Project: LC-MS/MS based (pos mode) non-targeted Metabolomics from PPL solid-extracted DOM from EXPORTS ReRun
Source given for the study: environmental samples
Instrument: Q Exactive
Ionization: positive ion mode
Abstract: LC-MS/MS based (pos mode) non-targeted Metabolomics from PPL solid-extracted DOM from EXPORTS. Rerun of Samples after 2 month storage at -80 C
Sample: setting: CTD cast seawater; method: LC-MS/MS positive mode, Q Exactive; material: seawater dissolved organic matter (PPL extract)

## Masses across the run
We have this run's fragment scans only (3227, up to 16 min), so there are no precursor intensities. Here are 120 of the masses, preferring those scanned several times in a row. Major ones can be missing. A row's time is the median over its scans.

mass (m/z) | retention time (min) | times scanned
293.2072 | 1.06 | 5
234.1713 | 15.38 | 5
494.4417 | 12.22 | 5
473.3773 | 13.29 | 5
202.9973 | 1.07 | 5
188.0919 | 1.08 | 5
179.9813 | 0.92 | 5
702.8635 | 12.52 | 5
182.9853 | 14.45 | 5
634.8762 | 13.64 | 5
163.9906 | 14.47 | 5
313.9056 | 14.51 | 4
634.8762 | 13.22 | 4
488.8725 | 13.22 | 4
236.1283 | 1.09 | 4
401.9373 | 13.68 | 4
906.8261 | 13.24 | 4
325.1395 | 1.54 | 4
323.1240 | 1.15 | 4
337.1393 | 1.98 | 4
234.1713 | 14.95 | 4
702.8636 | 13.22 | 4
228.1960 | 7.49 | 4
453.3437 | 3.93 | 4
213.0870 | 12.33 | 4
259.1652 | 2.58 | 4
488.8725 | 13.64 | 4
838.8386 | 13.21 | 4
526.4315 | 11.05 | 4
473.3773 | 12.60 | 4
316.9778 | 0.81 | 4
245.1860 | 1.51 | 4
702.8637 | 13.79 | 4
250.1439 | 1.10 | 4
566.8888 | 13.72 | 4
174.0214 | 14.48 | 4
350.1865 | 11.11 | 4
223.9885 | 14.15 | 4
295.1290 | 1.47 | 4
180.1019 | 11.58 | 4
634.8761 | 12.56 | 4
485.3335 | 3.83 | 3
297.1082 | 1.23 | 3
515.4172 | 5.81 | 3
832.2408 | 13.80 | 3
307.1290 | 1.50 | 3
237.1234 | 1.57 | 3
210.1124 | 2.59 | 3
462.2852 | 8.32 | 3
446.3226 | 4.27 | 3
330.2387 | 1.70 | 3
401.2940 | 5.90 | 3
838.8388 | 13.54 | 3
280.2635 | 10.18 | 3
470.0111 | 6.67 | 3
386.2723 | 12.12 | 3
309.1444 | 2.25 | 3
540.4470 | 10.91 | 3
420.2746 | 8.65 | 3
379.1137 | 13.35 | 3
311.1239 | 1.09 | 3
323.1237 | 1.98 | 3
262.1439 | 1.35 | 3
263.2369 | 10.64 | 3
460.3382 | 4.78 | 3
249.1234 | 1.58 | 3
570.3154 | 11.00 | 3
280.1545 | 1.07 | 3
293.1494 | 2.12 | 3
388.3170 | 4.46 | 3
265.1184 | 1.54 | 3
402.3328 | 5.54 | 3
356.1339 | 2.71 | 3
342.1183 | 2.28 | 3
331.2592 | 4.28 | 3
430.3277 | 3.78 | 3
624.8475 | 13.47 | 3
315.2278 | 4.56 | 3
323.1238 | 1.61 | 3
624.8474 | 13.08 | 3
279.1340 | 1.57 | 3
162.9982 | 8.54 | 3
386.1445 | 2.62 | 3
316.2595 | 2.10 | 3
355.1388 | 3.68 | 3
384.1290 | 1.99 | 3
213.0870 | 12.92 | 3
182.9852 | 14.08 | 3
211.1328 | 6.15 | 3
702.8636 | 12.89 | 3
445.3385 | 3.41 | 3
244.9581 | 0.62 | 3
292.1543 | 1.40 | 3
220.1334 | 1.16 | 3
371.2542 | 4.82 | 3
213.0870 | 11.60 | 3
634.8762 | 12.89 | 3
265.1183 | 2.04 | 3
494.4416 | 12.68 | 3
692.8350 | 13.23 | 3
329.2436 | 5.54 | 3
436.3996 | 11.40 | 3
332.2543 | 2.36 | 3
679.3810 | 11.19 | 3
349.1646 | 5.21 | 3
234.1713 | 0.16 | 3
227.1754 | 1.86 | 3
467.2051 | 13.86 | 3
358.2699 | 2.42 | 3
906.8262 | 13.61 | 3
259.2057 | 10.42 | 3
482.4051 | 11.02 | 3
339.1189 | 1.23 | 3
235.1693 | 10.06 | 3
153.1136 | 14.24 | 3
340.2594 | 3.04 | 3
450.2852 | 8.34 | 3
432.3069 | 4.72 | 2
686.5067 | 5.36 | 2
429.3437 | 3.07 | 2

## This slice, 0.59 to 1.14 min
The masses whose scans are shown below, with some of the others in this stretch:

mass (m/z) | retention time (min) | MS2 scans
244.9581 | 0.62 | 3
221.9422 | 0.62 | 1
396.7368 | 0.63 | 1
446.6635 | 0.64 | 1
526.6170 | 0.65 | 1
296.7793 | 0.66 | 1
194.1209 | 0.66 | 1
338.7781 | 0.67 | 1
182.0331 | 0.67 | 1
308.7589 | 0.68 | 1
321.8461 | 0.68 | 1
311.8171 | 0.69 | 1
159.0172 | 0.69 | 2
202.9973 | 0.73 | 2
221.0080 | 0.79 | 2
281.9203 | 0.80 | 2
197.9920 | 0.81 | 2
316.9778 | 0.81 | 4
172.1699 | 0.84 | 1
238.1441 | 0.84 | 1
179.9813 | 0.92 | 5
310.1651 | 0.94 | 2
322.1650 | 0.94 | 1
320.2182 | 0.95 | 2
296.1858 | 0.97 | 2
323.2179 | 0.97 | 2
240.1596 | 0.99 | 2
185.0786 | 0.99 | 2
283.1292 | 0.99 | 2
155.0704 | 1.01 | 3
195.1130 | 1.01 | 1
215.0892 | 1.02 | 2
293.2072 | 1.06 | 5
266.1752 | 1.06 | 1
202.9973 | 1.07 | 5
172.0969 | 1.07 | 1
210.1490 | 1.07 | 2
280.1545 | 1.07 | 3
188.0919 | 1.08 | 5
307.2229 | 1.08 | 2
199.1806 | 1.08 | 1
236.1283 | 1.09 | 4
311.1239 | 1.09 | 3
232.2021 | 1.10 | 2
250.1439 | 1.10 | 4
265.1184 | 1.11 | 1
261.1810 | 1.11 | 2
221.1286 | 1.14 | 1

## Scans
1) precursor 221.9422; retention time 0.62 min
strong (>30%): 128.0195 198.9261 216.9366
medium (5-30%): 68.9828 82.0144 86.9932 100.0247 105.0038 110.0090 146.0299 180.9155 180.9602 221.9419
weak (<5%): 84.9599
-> Likely metal adduct ion.

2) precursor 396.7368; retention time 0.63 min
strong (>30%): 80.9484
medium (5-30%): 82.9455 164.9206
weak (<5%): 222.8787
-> Likely inorganic or metal-containing ion.

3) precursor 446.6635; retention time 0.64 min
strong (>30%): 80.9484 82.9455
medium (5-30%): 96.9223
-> Likely inorganic or metal-containing ion.

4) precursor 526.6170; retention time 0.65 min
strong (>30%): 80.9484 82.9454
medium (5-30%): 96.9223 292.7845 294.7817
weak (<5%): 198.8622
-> Likely inorganic or metal-containing ion.

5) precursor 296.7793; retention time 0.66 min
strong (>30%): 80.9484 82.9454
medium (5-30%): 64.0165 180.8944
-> Likely inorganic or metal-containing ion.

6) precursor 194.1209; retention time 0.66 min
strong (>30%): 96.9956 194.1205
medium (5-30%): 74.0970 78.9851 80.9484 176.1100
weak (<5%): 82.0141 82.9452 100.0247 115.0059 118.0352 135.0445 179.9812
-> Precursor loses H2O to 176.1100. By mass alone: 74.0970 C4H12N+. No formula scored well. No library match.

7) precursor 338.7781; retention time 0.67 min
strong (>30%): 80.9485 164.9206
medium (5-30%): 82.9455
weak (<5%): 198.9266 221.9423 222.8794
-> Likely inorganic or metal-containing ion.

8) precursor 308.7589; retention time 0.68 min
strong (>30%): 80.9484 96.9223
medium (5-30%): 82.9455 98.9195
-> Likely inorganic or metal-containing ion.

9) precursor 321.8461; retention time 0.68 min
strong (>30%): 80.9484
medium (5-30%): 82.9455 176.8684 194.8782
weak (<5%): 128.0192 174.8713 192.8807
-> Likely inorganic or metal-containing ion.

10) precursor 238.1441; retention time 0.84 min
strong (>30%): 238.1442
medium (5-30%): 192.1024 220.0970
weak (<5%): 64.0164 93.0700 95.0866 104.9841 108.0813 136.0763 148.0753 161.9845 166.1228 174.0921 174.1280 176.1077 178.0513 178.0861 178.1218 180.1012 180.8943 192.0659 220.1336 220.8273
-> Ion formula C13H20NO3+; adduct and structure open.
Peaks: 238.1442 C13H20NO3+ (precursor); 220.1336 C13H18NO2+ loss of H2O; 192.1024 C11H14NO2+ loss of C2H6O; 178.0861 C10H12NO2+ loss of C3H8O; 176.1077 C11H14NO+ loss of C2H6O2; 174.1280 C12H16N+ loss of CH2O2 + H2O; 174.0921 C11H12NO+; 166.1228 C10H16NO+ loss of C3H4O2; 148.0753 C9H10NO+ loss of C4H10O2; 136.0763 C8H10NO+ loss of C5H10O2; 108.0813 C7H10N+ loss of C6H10O3; 95.0866 C7H11+ loss of C6H9NO3; 93.0700 C7H9+ loss of C6H11NO3

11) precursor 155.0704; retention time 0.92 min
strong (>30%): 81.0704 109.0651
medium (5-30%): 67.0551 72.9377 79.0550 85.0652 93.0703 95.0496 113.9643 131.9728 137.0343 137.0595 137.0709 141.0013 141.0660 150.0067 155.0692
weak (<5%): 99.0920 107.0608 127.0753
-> C8H11O3+; most likely C8H10O3 as [M+H]+. No structure assigned.
Peaks: 155.0692 C8H11O3+ (precursor); 137.0595 C8H9O2+ loss of H2O; 127.0753 C7H11O2+ loss of CO; 109.0651 C7H9O+ loss of CH2O2; 95.0496 C6H7O+ loss of C2H4O2; 93.0703 C7H9+ loss of CH2O3; 85.0652 C5H9O+ loss of C3H2O2; 81.0704 C6H9+ loss of C2H2O3; 79.0550 C6H7+ loss of C2H4O3; 67.0551 C5H7+ loss of C3H4O3

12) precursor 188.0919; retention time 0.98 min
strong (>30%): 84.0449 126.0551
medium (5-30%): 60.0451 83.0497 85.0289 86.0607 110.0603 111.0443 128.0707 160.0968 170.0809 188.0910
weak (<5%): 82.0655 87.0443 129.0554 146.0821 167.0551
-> Ion formula C8H14NO4+; adduct and structure open. Class: Organooxygen compounds.
Peaks: 188.0910 C8H14NO4+ (precursor); 170.0809 C8H12NO3+ loss of H2O; 160.0968 C7H14NO3+ loss of CO; 146.0821 C6H12NO3+ loss of C2H2O; 129.0554 C6H9O3+ loss of C2H5NO; 128.0707 C6H10NO2+ loss of C2H4O2; 126.0551 C6H8NO2+ loss of C2H6O2; 111.0443 C6H7O2+ loss of C2H7NO2; 110.0603 C6H8NO+ loss of C2H6O3; 86.0607 C4H8NO+ loss of C4H6O3; 85.0289 C4H5O2+ loss of C4H9NO2; 84.0449 C4H6NO+ loss of C4H8O3; 83.0497 C5H7O+ loss of C3H7NO3; 60.0451 C2H6NO+ loss of C6H8O3

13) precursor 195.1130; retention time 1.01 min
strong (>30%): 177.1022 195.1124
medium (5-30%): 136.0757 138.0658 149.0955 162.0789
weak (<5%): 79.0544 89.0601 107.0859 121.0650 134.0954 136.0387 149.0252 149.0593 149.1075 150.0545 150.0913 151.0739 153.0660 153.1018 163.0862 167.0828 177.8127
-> Ion formula C10H15N2O2+; adduct and structure open.
Peaks: 195.1124 C10H15N2O2+ (precursor); 177.1022 C10H13N2O+ loss of H2O; 163.0862 C9H11N2O+ loss of CH4O; 162.0789 C9H10N2O+•; 153.1018 C8H13N2O+ loss of C2H2O; 153.0660 C7H9N2O2+ loss of C3H6; 149.1075 C9H13N2+ loss of CH2O2; 149.0593 C9H9O2+ loss of CH6N2; 136.0757 C8H10NO+ loss of C2H5NO; 107.0859 C8H11+ loss of C2H4N2O2

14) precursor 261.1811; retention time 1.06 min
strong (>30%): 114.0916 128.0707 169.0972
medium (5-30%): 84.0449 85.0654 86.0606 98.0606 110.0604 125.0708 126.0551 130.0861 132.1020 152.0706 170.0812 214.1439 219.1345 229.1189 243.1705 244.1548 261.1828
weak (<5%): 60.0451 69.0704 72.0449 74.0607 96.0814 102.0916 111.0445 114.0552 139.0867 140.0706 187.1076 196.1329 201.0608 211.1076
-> C12H25N2O4+; most likely C12H24N2O4 as [M+H]+. No structure assigned.
Peaks: 261.1828 C12H25N2O4+ (precursor); 244.1548 C12H22NO4+ loss of NH3; 243.1705 C12H23N2O3+ loss of H2O; 219.1345 C9H19N2O4+ loss of C3H6; 214.1439 C11H20NO3+ loss of CH5NO; 196.1329 C11H18NO2+; 187.1076 C8H15N2O3+ loss of C4H10O; 132.1020 C6H14NO2+ loss of C6H11NO2; 130.0861 C6H12NO2+ loss of C6H13NO2; 128.0707 C6H10NO2+ loss of C6H15NO2; 126.0551 C6H8NO2+; 125.0708 C6H9N2O+; 114.0916 C6H12NO+ loss of C6H13NO3; 114.0552 C5H8NO2+ loss of C7H17NO2; 111.0445 C6H7O2+; 110.0604 C6H8NO+; 102.0916 C5H12NO+ loss of C7H13NO3; 98.0606 C5H8NO+ loss of C7H17NO3; 86.0606 C4H8NO+ loss of C8H17NO3; 85.0654 C5H9O+ loss of C7H16N2O3; 84.0449 C4H6NO+ loss of C8H19NO3; 72.0449 C3H6NO+ loss of C9H19NO3; 60.0451 C2H6NO+

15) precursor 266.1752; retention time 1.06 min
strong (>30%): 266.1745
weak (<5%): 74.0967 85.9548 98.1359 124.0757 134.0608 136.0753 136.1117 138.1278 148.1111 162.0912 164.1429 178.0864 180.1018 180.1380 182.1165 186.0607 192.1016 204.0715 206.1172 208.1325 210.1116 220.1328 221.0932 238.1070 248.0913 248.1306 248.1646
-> Ion formula C15H24NO3+; adduct and structure open.
Peaks: 266.1745 C15H24NO3+ (precursor); 248.1646 C15H22NO2+ loss of H2O; 206.1172 C12H16NO2+ loss of C3H8O; 192.1016 C11H14NO2+ loss of C4H10O; 180.1380 C11H18NO+ loss of C4H6O2; 180.1018 C10H14NO2+ loss of C5H10O; 178.0864 C10H12NO2+ loss of C5H12O; 164.1429 C11H18N+ loss of C4H6O3; 162.0912 C10H12NO+ loss of C5H12O2; 138.1278 C9H16N+ loss of C6H8O3; 136.1117 C9H14N+ loss of C6H10O3; 136.0753 C8H10NO+ loss of C7H14O2; 134.0608 C8H8NO+ loss of C7H16O2; 124.0757 C7H10NO+ loss of C8H14O2; 74.0967 C4H12N+ loss of C11H12O3

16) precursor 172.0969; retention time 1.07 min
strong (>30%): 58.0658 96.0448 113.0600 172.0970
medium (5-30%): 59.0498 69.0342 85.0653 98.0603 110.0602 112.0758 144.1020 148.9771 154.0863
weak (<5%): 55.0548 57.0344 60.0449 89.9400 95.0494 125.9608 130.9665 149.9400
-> Ion formula C8H14NO3+; adduct and structure open.
Peaks: 172.0970 C8H14NO3+ (precursor); 154.0863 C8H12NO2+ loss of H2O; 144.1020 C7H14NO2+ loss of CO; 113.0600 C6H9O2+ loss of C2H5NO; 112.0758 C6H10NO+ loss of C2H4O2; 110.0602 C6H8NO+ loss of C2H6O2; 98.0603 C5H8NO+ loss of C3H6O2; 96.0448 C5H6NO+ loss of C3H8O2; 95.0494 C6H7O+ loss of C2H7NO2; 85.0653 C5H9O+ loss of C3H5NO2; 69.0342 C4H5O+ loss of C4H9NO2; 59.0498 C3H7O+ loss of C5H7NO2; 58.0658 C3H8N+ loss of C5H6O3; 57.0344 C3H5O+ loss of C5H9NO2; 55.0548 C4H7+ loss of C4H7NO3

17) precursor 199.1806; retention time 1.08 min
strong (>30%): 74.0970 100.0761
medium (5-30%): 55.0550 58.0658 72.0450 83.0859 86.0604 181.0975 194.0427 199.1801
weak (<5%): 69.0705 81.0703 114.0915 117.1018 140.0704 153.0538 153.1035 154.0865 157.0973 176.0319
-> C11H23N2O+; most likely C11H22N2O as [M+H]+. No structure assigned. Class: Organic carbonic acids and derivatives.
Possible structures for C11H22N2O [M+H]+ (probability): 3-cyclohexyl-1,1-diethylurea, CCN(CC)C(=O)NC1CCCCC1, p=20%; not listed, p=80%
Peaks: 199.1801 C11H23N2O+ (precursor); 100.0761 C5H10NO+ loss of C6H13N; 86.0604 C4H8NO+ loss of C7H15N; 83.0859 C6H11+ loss of C5H12N2O; 74.0970 C4H12N+ loss of C7H11NO; 72.0450 C3H6NO+ loss of C8H17N; 58.0658 C3H8N+ loss of C8H15NO; 55.0550 C4H7+ loss of C7H16N2O

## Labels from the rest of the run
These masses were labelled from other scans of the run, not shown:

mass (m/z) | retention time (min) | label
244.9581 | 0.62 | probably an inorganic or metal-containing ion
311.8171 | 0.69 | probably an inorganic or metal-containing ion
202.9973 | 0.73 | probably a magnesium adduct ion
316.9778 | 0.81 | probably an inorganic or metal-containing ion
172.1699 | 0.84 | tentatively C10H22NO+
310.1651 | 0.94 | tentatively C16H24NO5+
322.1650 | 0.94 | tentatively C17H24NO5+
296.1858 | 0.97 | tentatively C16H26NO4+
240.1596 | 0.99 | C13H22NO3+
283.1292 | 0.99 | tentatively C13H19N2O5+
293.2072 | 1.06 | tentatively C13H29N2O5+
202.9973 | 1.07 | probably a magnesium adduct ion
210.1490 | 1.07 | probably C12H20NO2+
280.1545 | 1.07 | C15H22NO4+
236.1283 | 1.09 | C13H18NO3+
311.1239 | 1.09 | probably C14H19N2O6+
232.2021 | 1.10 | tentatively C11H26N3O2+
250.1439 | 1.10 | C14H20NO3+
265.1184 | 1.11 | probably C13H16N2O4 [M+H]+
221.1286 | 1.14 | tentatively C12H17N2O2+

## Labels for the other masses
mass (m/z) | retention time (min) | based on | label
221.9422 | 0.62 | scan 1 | probably a metal adduct ion
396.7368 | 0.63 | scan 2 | probably an inorganic or metal-containing ion
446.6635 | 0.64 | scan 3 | probably an inorganic or metal-containing ion
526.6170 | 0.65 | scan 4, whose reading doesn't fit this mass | no label
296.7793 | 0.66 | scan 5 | probably an inorganic or metal-containing ion
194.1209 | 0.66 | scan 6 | no label
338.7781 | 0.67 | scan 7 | probably an inorganic or metal-containing ion
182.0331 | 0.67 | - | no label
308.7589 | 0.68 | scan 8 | probably an inorganic or metal-containing ion
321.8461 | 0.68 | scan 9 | probably an inorganic or metal-containing ion
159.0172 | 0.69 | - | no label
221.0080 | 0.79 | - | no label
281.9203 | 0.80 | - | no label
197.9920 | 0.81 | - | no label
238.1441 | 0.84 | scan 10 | C13H20NO3+
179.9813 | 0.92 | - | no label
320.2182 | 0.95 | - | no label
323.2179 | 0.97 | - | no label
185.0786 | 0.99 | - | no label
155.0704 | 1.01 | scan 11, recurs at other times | probably C8H10O3 [M+H]+ (perhaps background, or a peak's tail)
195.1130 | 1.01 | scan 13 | C10H15N2O2+
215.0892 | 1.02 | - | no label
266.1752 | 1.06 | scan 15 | C15H24NO3+
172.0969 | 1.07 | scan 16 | C8H14NO3+
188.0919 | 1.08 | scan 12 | C8H14NO4+
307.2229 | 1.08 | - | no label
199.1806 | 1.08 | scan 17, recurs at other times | probably C11H22N2O [M+H]+ (perhaps background, or a peak's tail)
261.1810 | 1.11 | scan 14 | probably C12H24N2O4 [M+H]+